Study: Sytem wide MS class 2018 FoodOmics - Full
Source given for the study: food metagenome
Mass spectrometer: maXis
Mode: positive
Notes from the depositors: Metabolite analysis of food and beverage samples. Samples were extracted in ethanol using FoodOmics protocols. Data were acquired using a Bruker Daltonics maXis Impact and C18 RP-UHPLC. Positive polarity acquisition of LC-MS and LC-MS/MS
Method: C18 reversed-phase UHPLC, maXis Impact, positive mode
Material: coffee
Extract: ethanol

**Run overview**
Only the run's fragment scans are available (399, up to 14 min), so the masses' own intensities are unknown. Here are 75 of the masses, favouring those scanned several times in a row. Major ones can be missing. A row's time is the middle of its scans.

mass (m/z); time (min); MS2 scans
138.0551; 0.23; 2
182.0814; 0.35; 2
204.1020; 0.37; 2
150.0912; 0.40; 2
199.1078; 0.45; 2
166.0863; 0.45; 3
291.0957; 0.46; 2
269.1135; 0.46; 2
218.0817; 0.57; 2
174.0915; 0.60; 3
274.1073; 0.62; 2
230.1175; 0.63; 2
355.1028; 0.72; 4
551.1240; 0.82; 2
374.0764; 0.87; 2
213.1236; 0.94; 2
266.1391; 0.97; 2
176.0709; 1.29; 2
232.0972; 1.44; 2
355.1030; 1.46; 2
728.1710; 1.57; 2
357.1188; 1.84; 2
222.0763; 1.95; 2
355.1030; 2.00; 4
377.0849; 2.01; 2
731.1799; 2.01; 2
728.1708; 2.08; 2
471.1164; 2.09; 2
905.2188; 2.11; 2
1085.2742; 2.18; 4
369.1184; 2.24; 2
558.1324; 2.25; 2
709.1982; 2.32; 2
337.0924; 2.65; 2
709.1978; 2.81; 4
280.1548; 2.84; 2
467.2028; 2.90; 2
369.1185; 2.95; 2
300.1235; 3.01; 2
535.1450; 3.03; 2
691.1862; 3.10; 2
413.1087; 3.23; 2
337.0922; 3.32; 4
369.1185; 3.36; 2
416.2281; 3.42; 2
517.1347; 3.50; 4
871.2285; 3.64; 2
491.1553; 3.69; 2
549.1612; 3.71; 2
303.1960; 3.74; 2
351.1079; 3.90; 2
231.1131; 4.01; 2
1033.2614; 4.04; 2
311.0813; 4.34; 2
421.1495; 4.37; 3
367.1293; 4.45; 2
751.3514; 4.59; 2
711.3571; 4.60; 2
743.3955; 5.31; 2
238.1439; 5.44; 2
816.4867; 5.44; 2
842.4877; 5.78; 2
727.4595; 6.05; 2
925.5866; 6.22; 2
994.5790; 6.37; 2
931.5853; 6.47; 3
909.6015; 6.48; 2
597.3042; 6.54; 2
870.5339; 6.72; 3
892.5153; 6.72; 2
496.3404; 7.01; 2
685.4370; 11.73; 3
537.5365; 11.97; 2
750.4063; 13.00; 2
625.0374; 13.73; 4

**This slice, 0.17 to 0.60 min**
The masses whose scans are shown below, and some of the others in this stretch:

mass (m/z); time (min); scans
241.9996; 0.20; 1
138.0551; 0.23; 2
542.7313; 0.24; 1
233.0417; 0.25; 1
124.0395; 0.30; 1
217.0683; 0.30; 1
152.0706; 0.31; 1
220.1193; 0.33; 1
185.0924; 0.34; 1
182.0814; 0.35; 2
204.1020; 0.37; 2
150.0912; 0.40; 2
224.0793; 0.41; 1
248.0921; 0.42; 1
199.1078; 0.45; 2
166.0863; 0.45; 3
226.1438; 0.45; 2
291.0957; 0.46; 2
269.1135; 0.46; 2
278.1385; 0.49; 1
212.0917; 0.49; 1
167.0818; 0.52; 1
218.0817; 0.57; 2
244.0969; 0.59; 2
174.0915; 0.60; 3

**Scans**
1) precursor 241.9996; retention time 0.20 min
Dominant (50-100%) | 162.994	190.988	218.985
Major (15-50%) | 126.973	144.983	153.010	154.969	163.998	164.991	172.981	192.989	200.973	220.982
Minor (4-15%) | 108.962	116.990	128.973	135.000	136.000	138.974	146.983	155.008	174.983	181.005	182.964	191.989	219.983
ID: Reads as inorganic or metal-containing ion. A better scan would help confirm this.

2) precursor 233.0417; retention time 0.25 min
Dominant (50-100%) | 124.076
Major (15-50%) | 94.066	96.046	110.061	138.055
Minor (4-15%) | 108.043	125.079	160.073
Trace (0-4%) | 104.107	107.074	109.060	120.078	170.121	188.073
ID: Unassigned.

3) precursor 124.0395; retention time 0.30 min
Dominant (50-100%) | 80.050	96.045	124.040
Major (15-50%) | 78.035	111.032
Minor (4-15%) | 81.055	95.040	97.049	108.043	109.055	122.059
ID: Likely nicotinic acid, O=C(O)c1cccnc1 (C6H5NO2, [M+H]+). Likely class: Pyridines and derivatives. A better scan would help confirm this.
Chance of each structure for C6H5NO2 [M+H]+: 0.79 nicotinic acid, O=C(O)c1cccnc1; 0.04 1,4-dihydrofuro[3,4-b]pyrrol-6-one, O=C1OCc2cc[nH]c21; 0.17 something else
Assigned peaks: 124.040 C6H6NO2+ (precursor); 111.032 C5H5NO2+•; 96.045 C5H6NO+ loss of CO; 80.050 C5H6N+ loss of CO2

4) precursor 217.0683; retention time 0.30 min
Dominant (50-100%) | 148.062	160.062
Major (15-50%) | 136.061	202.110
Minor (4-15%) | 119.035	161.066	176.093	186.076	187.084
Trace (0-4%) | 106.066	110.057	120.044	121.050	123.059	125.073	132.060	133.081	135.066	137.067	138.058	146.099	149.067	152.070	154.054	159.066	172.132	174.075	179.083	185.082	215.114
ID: Fragments with one fitting formula: 119.035 C4H7O4+.

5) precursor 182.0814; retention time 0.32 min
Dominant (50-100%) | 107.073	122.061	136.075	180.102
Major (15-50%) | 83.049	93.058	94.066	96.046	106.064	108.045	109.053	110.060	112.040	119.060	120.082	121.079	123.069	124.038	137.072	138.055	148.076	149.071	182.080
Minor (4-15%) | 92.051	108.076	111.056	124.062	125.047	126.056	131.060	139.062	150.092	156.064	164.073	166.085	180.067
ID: Likely formula C9H11NO3 ([M+H]+, ion C9H12NO3+).
Assigned peaks: 182.080 C9H12NO3+ (precursor); 139.062 C7H9NO2+•; 138.055 C7H8NO2+ loss of C2H4O; 136.075 C8H10NO+ loss of CH2O2; 126.056 C6H8NO2+ loss of C3H4O; 125.047 C6H7NO2+•; 122.061 C7H8NO+ loss of C2H4O2; 120.082 C8H10N+ loss of CH2O3; 112.040 C5H6NO2+ loss of C4H6O; 110.060 C6H8NO+ loss of C3H4O2; 109.053 C6H7NO+•; 108.045 C6H6NO+ loss of C3H6O2; 107.073 C7H9N+•; 94.066 C6H8N+ loss of C3H4O3; 93.058 C6H7N+•; 83.049 C5H7O+ loss of C4H5NO2

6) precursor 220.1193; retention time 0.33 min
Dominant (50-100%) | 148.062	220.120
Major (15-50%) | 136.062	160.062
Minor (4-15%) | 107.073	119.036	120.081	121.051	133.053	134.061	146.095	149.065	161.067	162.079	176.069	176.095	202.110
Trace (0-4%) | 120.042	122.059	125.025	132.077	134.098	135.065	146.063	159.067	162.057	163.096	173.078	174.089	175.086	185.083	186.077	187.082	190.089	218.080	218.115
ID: Tentatively Zeatin, CC(=CCNc1nc[nH]c2ncnc1-2)CO (C10H13N5O, [M+H]+). Likely class: Imidazopyrimidines.
Chance of each structure for C10H13N5O [M+H]+: 0.51 Zeatin, CC(=CCNc1nc[nH]c2ncnc1-2)CO; 0.07 CC1(C)OC1CNc1ncnc2nc[nH]c12 (in silico); 0.04 3-ethyl-1-(7H-purin-6-yl)azetidin-3-ol, CCC1(O)CN(c2ncnc3nc[nH]c23)C1; 0.38 something else
Assigned peaks: 202.110 C10H12N5+ loss of H2O; 160.062 C7H6N5+ loss of C3H8O; 148.062 C6H6N5+ loss of C4H8O; 136.062 C5H6N5+ loss of C5H8O; 134.061 C8H8NO+ loss of C2H6N4; 121.051 C5H5N4+ loss of C5H9NO; 120.081 C8H10N+; 119.036 C5H3N4+

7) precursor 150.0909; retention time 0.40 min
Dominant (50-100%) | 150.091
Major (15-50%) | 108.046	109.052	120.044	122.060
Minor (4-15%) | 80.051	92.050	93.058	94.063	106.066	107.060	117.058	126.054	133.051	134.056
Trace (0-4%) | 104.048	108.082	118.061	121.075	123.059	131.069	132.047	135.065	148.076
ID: Losses from the precursor: C2H4 to 122.060, C2H6O to 104.048. Fragments with one fitting formula: 122.060 C7H8NO+, 107.060 C6H7N2+, 106.066 C7H8N+, 92.050 C6H6N+.

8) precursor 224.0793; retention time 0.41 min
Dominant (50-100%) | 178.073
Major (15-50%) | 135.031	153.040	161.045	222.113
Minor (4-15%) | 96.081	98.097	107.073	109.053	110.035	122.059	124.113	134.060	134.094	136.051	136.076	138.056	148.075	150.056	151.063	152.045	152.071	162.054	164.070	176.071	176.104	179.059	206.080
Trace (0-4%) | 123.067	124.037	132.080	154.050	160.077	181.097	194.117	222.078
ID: Likely formula C8H9N5O3 ([M+H]+, ion C8H10N5O3+).
Assigned peaks: 178.073 C7H8N5O+ loss of CH2O2; 164.070 C7H8N4O+•; 161.045 C7H5N4O+ loss of CH5NO2; 153.040 C5H5N4O2+ loss of C3H5NO; 152.045 C6H6N3O2+ loss of C2H4N2O; 136.051 C6H6N3O+ loss of C2H4N2O2; 135.031 C5H3N4O+ loss of C3H7NO2; 110.035 C4H4N3O+; 96.081 C6H10N+

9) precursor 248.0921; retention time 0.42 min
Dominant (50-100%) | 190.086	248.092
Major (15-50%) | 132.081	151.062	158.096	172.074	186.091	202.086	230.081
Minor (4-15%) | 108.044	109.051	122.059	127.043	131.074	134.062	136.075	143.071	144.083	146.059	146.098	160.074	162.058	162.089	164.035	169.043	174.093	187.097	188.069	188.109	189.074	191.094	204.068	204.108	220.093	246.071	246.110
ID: Likely formula C13H13NO4 ([M+H]+, ion C13H14NO4+). A better scan would help confirm this.
Assigned peaks: 248.092 C13H14NO4+ (precursor); 202.086 C12H12NO2+ loss of CH2O2; 191.094 C11H13NO2+•; 190.086 C11H12NO2+ loss of C2H2O2; 186.091 C12H12NO+ loss of CH2O3; 164.035 C8H6NO3+ loss of C5H8O; 158.096 C11H12N+ loss of C2H2O4; 151.062 C8H9NO2+•; 143.071 C7H11O3+; 132.081 C9H10N+; 108.044 C6H6NO+

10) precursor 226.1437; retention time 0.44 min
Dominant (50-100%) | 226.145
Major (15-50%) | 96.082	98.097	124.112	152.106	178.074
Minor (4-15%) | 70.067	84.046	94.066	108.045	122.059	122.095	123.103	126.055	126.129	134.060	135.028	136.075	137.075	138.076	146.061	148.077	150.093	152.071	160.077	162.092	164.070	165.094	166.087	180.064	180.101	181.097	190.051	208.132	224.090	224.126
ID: Composition C12H20NO3+; not identified further. A better scan would help confirm this.

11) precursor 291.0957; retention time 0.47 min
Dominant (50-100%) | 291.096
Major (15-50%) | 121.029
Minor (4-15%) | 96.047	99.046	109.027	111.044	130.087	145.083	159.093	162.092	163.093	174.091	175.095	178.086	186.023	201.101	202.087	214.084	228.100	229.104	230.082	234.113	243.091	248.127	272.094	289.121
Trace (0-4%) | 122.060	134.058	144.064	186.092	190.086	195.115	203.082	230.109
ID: Fragments with one fitting formula: 122.060 C7H8NO+, 111.044 C6H7O2+.

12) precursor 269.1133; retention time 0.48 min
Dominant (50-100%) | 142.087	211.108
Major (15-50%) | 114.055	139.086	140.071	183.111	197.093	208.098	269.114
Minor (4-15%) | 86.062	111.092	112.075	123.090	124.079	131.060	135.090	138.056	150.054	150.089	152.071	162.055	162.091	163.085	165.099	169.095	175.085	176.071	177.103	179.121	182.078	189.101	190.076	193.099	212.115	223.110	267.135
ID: Ion formula probably C12H17N2O5+.
Assigned peaks: 269.114 C12H17N2O5+ (precursor); 211.108 C10H15N2O3+ loss of C2H2O2; 208.098 C11H14NO3+ loss of CH3NO2; 197.093 C9H13N2O3+ loss of C3H4O2; 177.103 C10H13N2O+ loss of C2H4O4; 176.071 C10H10NO2+ loss of C2H7NO3; 162.055 C9H8NO2+; 152.071 C8H10NO2+; 150.054 C8H8NO2+; 142.087 C7H12NO2+; 140.071 C7H10NO2+; 139.086 C7H11N2O+; 138.056 C7H8NO2+; 114.055 C5H8NO2+; 111.092 C6H11N2+

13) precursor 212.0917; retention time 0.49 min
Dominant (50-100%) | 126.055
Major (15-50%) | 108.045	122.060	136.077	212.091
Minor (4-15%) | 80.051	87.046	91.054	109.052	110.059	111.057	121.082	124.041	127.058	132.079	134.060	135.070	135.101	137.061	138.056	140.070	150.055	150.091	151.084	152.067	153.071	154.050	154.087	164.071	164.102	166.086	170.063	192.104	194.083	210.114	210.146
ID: Likely formula C10H13NO4 ([M+H]+, ion C10H14NO4+).
Assigned peaks: 212.091 C10H14NO4+ (precursor); 166.086 C9H12NO2+ loss of CH2O2; 164.071 C9H10NO2+ loss of CH4O2; 154.087 C8H12NO2+ loss of C2H2O2; 154.050 C7H8NO3+ loss of C3H6O; 150.091 C9H12NO+ loss of CH2O3; 150.055 C8H8NO2+ loss of C2H6O2; 138.056 C7H8NO2+ loss of C3H6O2; 136.077 C8H10NO+ loss of C2H4O3; 134.060 C8H8NO+ loss of C2H6O3; 126.055 C6H8NO2+ loss of C4H6O2; 122.060 C7H8NO+ loss of C3H6O3; 108.045 C6H6NO+; 91.054 C7H7+; 80.051 C5H6N+

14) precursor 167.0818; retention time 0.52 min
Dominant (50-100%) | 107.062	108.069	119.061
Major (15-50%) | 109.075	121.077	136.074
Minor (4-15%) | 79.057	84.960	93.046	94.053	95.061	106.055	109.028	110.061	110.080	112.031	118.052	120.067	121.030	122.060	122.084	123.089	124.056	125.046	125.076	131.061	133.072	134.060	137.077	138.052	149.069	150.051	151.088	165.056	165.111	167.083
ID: Composition C8H11N2O2+; not identified further. This ion alone may not settle the call.
Assigned peaks: 167.083 C8H11N2O2+ (precursor); 131.061 C8H7N2+ loss of 2 H2O; 122.084 C7H10N2+•; 122.060 C7H8NO+ loss of CH3NO; 121.077 C7H9N2+ loss of CH2O2; 119.061 C7H7N2+ loss of CH4O2; 110.061 C6H8NO+ loss of C2H3NO; 109.028 C6H5O2+ loss of C2H6N2; 108.069 C6H8N2+•; 95.061 C5H7N2+ loss of C3H4O2; 93.046 C5H5N2+ loss of C3H6O2

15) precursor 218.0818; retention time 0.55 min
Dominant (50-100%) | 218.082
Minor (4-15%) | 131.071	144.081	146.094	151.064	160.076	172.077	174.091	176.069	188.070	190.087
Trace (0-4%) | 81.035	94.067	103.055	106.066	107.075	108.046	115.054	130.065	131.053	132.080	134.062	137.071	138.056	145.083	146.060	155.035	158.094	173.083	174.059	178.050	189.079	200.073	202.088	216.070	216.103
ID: Likely formula C12H11NO3 ([M+H]+, ion C12H12NO3+).
Assigned peaks: 218.082 C12H12NO3+ (precursor); 190.087 C11H12NO2+ loss of CO; 189.079 C11H11NO2+•; 188.070 C11H10NO2+ loss of CH2O; 178.050 C9H8NO3+ loss of C3H4; 160.076 C10H10NO+ loss of C2H2O2; 151.064 C8H9NO2+•; 146.060 C9H8NO+ loss of C3H4O2; 144.081 C10H10N+ loss of C2H2O3; 138.056 C7H8NO2+ loss of C5H4O; 132.080 C9H10N+ loss of C3H2O3; 130.065 C9H8N+ loss of C3H4O3; 115.054 C9H7+; 108.046 C6H6NO+; 106.066 C7H8N+; 103.055 C8H7+

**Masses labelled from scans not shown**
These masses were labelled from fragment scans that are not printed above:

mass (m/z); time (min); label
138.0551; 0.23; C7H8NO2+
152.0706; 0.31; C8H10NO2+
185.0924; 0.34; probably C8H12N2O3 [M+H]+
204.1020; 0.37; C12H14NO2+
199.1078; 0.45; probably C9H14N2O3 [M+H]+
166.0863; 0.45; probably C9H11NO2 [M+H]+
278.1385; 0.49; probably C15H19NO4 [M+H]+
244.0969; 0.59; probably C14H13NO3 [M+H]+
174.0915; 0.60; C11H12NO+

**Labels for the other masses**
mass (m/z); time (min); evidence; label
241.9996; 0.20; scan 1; probably an inorganic or metal-containing ion
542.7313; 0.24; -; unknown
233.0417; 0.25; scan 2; unknown
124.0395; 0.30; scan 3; likely nicotinic acid, C6H5NO2 [M+H]+
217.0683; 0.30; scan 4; unknown
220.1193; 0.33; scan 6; tentatively Zeatin, C10H13N5O [M+H]+
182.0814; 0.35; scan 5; probably C9H11NO3 [M+H]+
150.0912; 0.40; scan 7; unknown
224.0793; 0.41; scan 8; probably C8H9N5O3 [M+H]+
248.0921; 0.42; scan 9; probably C13H13NO4 [M+H]+
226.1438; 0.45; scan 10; probably C12H20NO3+
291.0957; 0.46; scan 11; unknown
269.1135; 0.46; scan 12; tentatively C12H17N2O5+
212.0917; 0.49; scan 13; probably C10H13NO4 [M+H]+
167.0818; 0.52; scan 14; probably C8H11N2O2+
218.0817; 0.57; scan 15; probably C12H11NO3 [M+H]+